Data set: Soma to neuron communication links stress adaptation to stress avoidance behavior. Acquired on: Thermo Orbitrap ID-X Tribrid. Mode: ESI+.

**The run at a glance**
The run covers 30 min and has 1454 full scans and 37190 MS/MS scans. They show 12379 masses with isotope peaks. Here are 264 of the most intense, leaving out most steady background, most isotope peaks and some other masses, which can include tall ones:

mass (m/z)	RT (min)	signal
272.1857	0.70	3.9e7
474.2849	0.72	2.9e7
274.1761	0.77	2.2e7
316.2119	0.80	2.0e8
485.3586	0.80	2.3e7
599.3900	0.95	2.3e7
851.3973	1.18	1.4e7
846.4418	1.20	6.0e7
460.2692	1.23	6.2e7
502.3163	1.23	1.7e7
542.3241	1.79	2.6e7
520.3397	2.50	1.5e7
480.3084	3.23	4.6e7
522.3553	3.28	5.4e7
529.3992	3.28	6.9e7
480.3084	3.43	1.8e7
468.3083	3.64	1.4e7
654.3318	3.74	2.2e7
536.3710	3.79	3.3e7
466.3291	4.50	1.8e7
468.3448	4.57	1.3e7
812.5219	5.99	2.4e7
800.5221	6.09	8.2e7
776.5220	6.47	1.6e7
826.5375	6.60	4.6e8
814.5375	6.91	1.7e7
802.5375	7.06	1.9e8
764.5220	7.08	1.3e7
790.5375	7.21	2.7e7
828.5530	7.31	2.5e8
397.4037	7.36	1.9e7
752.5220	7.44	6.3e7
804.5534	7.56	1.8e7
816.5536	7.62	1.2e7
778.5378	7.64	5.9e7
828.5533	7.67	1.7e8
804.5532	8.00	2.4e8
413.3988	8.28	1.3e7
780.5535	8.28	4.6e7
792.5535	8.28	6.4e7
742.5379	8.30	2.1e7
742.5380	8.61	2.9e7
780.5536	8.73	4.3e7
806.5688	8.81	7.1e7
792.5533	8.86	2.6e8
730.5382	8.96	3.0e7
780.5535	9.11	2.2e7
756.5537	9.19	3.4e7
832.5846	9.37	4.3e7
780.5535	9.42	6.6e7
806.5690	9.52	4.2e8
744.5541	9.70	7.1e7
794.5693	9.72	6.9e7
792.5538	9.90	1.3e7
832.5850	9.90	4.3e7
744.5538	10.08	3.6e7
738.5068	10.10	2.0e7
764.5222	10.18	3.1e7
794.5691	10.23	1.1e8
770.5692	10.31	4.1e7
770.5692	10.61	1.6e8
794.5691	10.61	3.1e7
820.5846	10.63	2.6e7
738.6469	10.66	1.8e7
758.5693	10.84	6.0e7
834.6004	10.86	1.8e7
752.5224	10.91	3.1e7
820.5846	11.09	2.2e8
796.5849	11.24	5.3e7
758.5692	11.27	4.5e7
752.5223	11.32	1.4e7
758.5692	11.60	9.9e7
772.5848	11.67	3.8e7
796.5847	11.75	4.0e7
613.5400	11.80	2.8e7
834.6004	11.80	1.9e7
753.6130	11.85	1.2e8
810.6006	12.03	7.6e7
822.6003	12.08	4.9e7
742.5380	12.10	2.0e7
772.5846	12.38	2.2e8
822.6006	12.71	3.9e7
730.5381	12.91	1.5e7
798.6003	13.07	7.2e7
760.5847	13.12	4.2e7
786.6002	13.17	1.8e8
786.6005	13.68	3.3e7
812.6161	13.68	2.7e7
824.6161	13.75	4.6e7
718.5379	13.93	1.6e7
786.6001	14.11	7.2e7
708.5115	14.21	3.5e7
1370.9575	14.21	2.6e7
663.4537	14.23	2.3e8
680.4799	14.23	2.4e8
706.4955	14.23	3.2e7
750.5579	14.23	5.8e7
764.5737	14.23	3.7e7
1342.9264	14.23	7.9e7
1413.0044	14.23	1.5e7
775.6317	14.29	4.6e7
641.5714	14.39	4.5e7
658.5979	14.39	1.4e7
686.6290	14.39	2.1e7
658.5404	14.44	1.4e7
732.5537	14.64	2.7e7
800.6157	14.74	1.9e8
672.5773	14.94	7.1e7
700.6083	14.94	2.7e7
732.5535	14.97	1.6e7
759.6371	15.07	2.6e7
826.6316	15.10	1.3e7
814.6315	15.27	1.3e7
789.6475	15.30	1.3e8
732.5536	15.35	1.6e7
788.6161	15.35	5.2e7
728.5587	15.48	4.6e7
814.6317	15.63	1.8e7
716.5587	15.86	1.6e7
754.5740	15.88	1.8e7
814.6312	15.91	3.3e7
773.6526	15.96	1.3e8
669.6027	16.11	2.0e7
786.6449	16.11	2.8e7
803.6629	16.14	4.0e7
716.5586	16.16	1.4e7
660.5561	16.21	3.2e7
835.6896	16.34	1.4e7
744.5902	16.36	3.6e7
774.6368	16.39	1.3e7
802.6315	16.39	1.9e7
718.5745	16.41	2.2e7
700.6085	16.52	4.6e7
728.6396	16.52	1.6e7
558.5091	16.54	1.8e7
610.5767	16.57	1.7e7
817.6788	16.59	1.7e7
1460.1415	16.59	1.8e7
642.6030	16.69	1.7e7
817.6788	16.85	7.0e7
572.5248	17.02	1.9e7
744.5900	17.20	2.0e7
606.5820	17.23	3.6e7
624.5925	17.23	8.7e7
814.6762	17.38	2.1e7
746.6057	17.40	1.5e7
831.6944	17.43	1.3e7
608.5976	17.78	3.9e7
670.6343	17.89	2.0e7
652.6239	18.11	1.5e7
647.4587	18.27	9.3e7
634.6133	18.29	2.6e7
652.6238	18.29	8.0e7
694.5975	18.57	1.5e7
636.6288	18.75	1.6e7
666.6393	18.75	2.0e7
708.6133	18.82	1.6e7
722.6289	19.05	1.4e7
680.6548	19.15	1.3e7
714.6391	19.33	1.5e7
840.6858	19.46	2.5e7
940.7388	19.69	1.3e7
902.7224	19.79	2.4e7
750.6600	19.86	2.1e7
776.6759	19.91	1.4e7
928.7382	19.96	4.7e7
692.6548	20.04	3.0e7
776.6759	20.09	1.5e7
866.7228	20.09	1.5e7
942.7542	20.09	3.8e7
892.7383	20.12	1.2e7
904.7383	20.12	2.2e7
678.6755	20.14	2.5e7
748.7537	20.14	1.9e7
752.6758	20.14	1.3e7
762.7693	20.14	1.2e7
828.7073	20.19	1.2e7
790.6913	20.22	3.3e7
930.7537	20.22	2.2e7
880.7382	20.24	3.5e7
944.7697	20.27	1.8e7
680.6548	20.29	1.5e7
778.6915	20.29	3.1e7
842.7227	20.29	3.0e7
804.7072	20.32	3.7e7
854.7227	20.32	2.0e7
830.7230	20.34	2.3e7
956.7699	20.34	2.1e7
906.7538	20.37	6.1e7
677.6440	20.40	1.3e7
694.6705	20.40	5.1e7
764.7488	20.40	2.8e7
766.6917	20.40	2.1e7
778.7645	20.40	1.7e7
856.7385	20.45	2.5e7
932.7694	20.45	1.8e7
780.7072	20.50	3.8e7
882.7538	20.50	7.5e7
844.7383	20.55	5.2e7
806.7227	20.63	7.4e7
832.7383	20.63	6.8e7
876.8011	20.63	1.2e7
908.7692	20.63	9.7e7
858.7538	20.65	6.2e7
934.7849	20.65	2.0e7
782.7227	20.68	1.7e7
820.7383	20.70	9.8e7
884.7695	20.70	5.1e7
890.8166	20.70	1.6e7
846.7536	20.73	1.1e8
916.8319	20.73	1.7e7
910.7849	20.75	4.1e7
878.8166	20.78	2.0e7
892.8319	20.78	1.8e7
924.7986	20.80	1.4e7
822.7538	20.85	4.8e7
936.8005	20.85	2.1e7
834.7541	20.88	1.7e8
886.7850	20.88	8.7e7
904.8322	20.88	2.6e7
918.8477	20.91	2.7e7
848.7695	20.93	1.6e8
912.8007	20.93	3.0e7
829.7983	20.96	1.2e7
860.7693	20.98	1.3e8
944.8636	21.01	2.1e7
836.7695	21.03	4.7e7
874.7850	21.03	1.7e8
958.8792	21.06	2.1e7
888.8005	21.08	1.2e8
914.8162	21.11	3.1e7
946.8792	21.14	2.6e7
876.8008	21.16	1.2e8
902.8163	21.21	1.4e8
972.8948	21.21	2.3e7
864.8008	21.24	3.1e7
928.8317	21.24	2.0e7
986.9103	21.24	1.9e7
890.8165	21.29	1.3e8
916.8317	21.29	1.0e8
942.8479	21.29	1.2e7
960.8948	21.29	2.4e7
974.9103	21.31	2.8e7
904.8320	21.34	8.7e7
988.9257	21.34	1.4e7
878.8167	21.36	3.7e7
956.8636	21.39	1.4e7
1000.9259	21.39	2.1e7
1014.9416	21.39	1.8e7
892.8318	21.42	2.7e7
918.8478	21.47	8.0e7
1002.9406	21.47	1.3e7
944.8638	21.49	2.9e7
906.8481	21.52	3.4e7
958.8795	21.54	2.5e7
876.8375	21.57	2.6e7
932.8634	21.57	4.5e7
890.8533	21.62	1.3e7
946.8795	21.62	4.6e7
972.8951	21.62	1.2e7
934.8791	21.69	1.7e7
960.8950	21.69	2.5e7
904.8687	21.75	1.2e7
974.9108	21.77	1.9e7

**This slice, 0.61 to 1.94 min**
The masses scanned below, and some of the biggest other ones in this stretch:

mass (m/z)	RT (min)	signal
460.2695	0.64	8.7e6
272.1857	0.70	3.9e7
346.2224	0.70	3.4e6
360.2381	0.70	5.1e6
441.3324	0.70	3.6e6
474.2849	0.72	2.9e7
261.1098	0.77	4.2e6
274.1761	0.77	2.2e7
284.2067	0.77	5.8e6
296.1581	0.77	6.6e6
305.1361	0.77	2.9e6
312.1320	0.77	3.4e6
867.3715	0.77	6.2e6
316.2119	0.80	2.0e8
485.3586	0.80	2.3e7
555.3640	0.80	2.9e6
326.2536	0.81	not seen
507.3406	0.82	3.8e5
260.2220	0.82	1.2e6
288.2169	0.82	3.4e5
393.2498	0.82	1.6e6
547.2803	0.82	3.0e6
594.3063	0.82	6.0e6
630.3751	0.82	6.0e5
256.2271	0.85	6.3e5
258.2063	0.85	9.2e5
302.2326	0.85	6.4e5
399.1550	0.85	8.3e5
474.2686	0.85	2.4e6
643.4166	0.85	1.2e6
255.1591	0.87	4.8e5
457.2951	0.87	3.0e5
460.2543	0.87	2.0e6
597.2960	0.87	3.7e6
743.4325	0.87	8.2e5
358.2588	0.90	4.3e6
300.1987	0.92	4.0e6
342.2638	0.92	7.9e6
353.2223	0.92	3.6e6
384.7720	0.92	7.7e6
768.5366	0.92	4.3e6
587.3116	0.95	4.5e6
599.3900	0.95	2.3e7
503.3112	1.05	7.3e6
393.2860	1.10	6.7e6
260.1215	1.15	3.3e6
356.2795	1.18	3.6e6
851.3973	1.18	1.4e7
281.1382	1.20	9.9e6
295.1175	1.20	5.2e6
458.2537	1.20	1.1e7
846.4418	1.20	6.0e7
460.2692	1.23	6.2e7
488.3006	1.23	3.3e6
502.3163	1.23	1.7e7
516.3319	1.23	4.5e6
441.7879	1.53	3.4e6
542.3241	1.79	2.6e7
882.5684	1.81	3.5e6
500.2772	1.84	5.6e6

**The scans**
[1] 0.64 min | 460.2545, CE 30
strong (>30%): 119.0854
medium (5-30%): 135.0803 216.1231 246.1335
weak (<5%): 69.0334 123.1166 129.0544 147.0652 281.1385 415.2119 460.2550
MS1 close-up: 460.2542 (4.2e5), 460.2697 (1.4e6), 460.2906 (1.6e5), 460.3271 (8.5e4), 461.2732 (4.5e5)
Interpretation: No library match. No formula scored well. Fragments with one fitting formula: 135.0803 C9H11O+, 119.0854 C9H11+. The spectrum may be mixed.

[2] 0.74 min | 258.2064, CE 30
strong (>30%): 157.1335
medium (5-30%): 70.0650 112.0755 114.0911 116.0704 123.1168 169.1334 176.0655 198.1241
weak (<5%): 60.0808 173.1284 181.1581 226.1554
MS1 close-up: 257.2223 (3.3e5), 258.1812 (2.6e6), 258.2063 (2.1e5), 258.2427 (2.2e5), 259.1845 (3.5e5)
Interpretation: Tentative composition C14H28NO3+. This scan alone may not settle the call. The spectrum may be mixed.

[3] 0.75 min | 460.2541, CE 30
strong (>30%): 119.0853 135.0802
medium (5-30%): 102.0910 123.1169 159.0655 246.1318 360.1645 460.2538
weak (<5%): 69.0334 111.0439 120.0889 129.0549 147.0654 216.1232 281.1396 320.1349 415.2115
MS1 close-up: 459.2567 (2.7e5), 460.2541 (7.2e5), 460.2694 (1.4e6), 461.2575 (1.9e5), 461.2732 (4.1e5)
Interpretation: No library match. No formula scored well. Fragments with one fitting formula: 135.0802 C9H11O+, 123.1169 C9H15+, 119.0853 C9H11+, 102.0910 C5H12NO+. The spectrum may be mixed.

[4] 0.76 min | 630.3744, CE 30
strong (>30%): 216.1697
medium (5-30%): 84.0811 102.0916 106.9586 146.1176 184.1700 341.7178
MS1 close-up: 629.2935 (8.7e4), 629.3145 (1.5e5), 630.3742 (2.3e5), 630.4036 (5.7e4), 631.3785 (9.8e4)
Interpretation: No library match. Tentative formulas, best first: C34H52N3O8+ 0.30. Fragments with one fitting formula: 146.1176 C7H16NO2+, 102.0916 C5H12NO+, 84.0811 C5H10N+.

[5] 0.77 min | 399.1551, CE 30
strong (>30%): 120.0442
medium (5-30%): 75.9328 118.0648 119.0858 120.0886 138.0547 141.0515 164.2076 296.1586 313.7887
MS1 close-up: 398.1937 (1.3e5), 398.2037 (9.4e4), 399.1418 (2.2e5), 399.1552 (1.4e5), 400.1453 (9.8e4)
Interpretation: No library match. No formula scored well. Fragments with one fitting formula: 138.0547 C7H8NO2+, 118.0648 C8H8N+. The spectrum may be mixed.

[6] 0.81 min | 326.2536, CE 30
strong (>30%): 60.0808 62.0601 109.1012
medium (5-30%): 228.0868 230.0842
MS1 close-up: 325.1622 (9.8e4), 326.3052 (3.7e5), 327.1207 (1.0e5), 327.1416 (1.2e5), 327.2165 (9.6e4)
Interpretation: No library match. No formula scored well. Fragments with one fitting formula: 109.1012 C8H13+, 62.0601 C2H8NO+, 60.0808 C3H10N+.

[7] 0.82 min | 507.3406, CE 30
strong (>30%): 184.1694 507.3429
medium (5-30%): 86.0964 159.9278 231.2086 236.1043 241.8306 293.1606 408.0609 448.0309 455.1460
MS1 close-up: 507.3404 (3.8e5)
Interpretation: C26H48N2NaO6+; most likely C26H48N2O6 as [M+Na]+. No structure assigned. Another ion of the same compound would help confirm this. Confidence 0.92.
Peaks: 86.0964 C5H12N+; 184.1694 C11H22NO+; 507.3429 C26H48N2NaO6+ precursor

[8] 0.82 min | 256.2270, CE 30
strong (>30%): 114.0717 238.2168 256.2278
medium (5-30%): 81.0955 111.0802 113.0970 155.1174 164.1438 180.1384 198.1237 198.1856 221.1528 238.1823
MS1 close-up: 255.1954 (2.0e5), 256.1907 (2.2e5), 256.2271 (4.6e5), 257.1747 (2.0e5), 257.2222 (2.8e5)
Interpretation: The ion is C15H30NO2+. The spectrum may be mixed.

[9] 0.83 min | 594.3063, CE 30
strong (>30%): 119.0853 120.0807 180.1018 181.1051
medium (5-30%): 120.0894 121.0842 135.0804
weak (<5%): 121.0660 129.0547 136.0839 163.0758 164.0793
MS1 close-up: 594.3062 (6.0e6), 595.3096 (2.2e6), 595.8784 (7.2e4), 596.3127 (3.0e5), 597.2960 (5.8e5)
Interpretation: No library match. No formula scored well. Fragments with one fitting formula: 135.0804 C9H11O+, 120.0807 C8H10N+, 119.0853 C9H11+.

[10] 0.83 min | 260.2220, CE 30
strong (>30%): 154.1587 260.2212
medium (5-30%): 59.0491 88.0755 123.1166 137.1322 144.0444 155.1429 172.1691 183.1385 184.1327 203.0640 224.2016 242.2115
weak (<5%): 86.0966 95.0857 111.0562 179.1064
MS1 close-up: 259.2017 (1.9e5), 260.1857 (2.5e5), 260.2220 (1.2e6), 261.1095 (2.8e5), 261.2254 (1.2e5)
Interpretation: C14H30NO3+; most likely C14H29NO3 as [M+H]+. No structure assigned. Confidence 0.75.
Peaks: 59.0491 C3H7O+; 86.0966 C5H12N+; 88.0755 C4H10NO+; 95.0857 C7H11+; 123.1166 C9H15+; 137.1322 C10H17+; 154.1587 C10H20N+; 155.1429 C10H19O+; 172.1691 C10H22NO+; 183.1385 C11H19O2+; 242.2115 C14H28NO2+; 260.2212 C14H30NO3+ precursor

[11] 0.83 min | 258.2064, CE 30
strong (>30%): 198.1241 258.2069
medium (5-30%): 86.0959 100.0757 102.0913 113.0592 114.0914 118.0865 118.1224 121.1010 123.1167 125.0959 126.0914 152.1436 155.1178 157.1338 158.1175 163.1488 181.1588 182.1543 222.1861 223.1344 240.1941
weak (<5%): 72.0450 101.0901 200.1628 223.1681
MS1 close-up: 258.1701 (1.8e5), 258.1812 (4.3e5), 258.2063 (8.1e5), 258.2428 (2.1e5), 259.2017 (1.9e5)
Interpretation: The ion is C14H28NO3+. Confidence 0.91.
Peaks: 72.0450 C3H6NO+; 86.0959 C5H12N+; 100.0757 C5H10NO+; 102.0913 C5H12NO+; 113.0592 C6H9O2+; 114.0914 C6H12NO+; 118.0865 C5H12NO2+; 118.1224 C6H16NO+; 121.1010 C9H13+; 123.1167 C9H15+; 125.0959 C8H13O+; 126.0914 C7H12NO+; 152.1436 C10H18N+; 158.1175 C8H16NO2+; 163.1488 C12H19+; 181.1588 C12H21O+; 182.1543 C11H20NO+; 223.1681 C14H23O2+; 258.2069 C14H28NO3+ precursor

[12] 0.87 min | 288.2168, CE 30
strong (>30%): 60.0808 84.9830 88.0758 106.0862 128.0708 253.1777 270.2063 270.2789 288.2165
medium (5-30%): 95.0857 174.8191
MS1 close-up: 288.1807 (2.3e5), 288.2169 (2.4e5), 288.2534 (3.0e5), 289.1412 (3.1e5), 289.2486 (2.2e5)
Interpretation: The ion is C15H30NO4+. Confidence 0.97.
Peaks: 60.0808 C3H10N+; 88.0758 C4H10NO+; 95.0857 C7H11+; 106.0862 C4H12NO2+; 128.0708 C6H10NO2+; 270.2063 C15H28NO3+; 288.2165 C15H30NO4+ precursor

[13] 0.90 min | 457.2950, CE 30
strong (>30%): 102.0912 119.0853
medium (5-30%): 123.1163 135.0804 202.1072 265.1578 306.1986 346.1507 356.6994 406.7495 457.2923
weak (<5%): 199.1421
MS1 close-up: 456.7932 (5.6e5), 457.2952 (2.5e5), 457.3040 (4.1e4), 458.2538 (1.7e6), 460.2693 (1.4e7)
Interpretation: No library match. No formula scored well. Fragments with one fitting formula: 135.0804 C9H11O+, 123.1163 C9H15+, 119.0853 C9H11+, 102.0912 C5H12NO+. The spectrum may be mixed.

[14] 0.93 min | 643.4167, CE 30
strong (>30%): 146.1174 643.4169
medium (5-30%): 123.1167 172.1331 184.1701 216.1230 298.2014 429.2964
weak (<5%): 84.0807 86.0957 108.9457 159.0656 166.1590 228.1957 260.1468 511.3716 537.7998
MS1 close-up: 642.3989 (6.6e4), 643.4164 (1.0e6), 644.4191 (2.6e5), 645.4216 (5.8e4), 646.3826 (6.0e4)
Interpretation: Tentative composition C33H59N2O10+. Confidence 0.55.
Peaks: 123.1167 C9H15+; 146.1174 C7H16NO2+; 172.1331 C9H18NO2+; 184.1701 C11H22NO+; 216.1230 C10H18NO4+; 228.1957 C13H26NO2+; 298.2014 C16H28NO4+; 429.2964 C22H41N2O6+; 643.4169 C33H59N2O10+ precursor

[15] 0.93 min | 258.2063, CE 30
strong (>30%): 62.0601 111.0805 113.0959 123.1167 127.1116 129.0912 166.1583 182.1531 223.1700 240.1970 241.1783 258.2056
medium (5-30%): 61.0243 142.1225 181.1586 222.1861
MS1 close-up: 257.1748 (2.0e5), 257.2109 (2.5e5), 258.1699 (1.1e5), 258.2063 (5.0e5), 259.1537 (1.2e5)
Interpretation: The ion is C14H28NO3+. Confidence 0.92.
Peaks: 62.0601 C2H8NO+; 111.0805 C7H11O+; 113.0959 C7H13O+; 123.1167 C9H15+; 127.1116 C8H15O+; 129.0912 C7H13O2+; 142.1225 C8H16NO+; 166.1583 C11H20N+; 181.1586 C12H21O+; 182.1531 C11H20NO+; 258.2056 C14H28NO3+ precursor

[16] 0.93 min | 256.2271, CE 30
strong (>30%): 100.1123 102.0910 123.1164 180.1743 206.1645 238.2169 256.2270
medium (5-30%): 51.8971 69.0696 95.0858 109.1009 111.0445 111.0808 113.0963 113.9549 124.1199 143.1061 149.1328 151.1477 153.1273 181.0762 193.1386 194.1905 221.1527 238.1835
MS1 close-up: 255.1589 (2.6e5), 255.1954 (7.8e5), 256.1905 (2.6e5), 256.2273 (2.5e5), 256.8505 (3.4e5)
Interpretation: The ion is C15H30NO2+. Confidence 0.99.
Peaks: 69.0696 C5H9+; 95.0858 C7H11+; 109.1009 C8H13+; 111.0445 C6H7O2+; 111.0808 C7H11O+; 113.0963 C7H13O+; 123.1164 C9H15+; 143.1061 C8H15O2+; 151.1477 C11H19+; 153.1273 C10H17O+; 180.1743 C12H22N+; 194.1905 C13H24N+; 238.2169 C15H28NO+; 256.2270 C15H30NO2+ precursor

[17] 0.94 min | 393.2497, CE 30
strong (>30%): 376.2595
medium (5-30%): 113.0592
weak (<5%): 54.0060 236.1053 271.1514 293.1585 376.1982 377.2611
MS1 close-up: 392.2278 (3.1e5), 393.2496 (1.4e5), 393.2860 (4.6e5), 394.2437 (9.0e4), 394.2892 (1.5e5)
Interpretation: The ion is C20H33N4O4+. This scan alone may not settle the call. Some main peaks are unassigned, so the spectrum may be mixed. The spectrum may be mixed.

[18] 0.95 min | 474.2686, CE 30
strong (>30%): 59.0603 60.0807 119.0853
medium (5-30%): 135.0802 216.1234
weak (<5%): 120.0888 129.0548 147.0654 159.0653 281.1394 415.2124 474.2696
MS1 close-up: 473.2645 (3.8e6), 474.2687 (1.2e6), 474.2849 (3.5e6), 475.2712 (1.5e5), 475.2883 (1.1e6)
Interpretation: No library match. No formula scored well. Fragments with one fitting formula: 135.0802 C9H11O+, 119.0853 C9H11+, 60.0807 C3H10N+, 59.0603 C2H7N2+. The spectrum may be mixed.

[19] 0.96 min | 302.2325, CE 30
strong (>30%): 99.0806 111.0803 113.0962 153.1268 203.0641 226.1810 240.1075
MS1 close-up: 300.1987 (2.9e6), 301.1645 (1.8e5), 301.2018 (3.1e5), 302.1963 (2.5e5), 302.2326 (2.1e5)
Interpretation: Tentative composition C16H32NO4+. This scan alone may not settle the call. Confidence 0.75. The spectrum may be mixed.
Peaks: 99.0806 C6H11O+; 111.0803 C7H11O+; 113.0962 C7H13O+; 153.1268 C10H17O+

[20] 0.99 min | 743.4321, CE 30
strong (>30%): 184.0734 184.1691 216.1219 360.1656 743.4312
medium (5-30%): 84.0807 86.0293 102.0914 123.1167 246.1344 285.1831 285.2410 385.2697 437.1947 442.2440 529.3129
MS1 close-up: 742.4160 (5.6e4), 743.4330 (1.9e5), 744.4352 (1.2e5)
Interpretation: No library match. No formula scored well. Fragments with one fitting formula: 123.1167 C9H15+, 102.0914 C5H12NO+, 84.0807 C5H10N+.

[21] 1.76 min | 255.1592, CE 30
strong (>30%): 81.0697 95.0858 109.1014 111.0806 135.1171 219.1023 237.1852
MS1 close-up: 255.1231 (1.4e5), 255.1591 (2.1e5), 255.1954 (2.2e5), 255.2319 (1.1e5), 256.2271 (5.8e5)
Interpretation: Tentative composition C14H23O4+. Confidence 0.65. The spectrum may be mixed.
Peaks: 81.0697 C6H9+; 95.0858 C7H11+; 109.1014 C8H13+; 111.0806 C7H11O+; 135.1171 C10H15+
Structure candidates for C14H22O4 [M+H]+, most likely first: CC(=O)OCC1C(C)C=CC(C)C1COC(C)=O (0.14); 7-deoxybotrylactone, CC1CC2(C)OC(C)(C1)C1(C)OC(=O)C(C)C2O1 (0.07); CC(=O)OC=C(C)C1CCC(C)C1COC(C)=O (0.05); not listed (0.74)

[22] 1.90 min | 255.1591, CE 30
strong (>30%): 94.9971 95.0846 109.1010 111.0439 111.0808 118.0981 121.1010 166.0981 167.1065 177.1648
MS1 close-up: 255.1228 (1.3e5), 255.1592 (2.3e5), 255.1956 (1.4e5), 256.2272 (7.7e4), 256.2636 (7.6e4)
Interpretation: Tentative composition C14H23O4+. Confidence 0.65. The spectrum may be mixed.
Peaks: 95.0846 C7H11+; 109.1010 C8H13+; 111.0439 C6H7O2+; 111.0808 C7H11O+; 121.1010 C9H13+; 166.0981 C10H14O2+•; 167.1065 C10H15O2+
Structure candidates for C14H22O4 [M+H]+, most likely first: [2-oxo-3-(2-oxobutyl)cyclohexyl] butanoate, CCCC(=O)OC1CCCC(CC(=O)CC)C1=O (0.08); CCOC(=O)C(C)=C1CC(COC(C)=O)C1(C)C (0.04); not listed (0.88)

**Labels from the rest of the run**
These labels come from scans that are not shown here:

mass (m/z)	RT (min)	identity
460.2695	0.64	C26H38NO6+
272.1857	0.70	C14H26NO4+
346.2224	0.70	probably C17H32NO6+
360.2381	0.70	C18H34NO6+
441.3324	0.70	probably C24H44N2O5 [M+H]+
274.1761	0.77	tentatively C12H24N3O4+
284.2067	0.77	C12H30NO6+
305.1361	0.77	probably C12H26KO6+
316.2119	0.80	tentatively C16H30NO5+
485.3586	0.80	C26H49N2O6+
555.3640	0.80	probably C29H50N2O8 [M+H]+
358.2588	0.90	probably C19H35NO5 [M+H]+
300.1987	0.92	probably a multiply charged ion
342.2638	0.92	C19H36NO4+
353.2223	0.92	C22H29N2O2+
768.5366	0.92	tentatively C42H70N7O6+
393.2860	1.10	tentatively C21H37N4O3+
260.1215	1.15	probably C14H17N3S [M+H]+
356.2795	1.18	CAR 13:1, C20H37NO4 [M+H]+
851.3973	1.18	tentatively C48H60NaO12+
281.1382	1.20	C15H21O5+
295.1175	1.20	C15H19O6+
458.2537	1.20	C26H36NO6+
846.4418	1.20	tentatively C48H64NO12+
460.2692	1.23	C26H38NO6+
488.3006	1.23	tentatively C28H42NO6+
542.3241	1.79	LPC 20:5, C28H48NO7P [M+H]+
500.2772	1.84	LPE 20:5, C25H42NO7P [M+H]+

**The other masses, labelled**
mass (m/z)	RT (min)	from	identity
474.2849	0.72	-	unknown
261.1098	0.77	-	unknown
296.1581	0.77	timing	probably [M+Na]+ of the molecule that gives 274.1761 (tentatively C12H23N3O4)
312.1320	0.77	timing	probably [M+K]+ of the molecule that gives 274.1761 (tentatively C12H23N3O4)
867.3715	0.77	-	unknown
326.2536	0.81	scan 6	unknown
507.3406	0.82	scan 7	probably C26H48N2O6 [M+Na]+
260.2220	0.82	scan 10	probably C14H29NO3 [M+H]+
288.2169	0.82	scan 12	C15H30NO4+
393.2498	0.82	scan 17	probably C20H33N4O4+ (the spectrum may be mixed)
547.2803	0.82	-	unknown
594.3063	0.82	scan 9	unknown
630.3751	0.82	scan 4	unknown
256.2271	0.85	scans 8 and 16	probably C15H30NO2+ (the spectrum may be mixed)
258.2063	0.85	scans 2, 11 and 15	tentatively C14H28NO3+ (the spectrum may be mixed)
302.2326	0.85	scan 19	tentatively C16H32NO4+ (the spectrum may be mixed)
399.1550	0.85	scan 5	unknown
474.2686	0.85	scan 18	unknown
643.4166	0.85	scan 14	tentatively C33H59N2O10+
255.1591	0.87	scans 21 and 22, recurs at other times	tentatively C14H23O4+ (the spectrum may be mixed) (perhaps background, or a peak's tail)
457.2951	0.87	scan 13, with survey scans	probably an isotope peak of 456.7931
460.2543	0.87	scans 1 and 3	unknown
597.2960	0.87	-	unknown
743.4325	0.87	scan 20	unknown
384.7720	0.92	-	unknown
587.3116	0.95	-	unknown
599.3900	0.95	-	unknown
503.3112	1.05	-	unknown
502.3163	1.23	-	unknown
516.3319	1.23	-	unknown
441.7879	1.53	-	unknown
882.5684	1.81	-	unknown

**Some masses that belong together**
- At 0.77 min, 3 masses probably come from one molecule, C12H23N3O4: 274.1761 [M+H]+, 296.1581 [M+Na]+ and 312.1320 [M+K]+.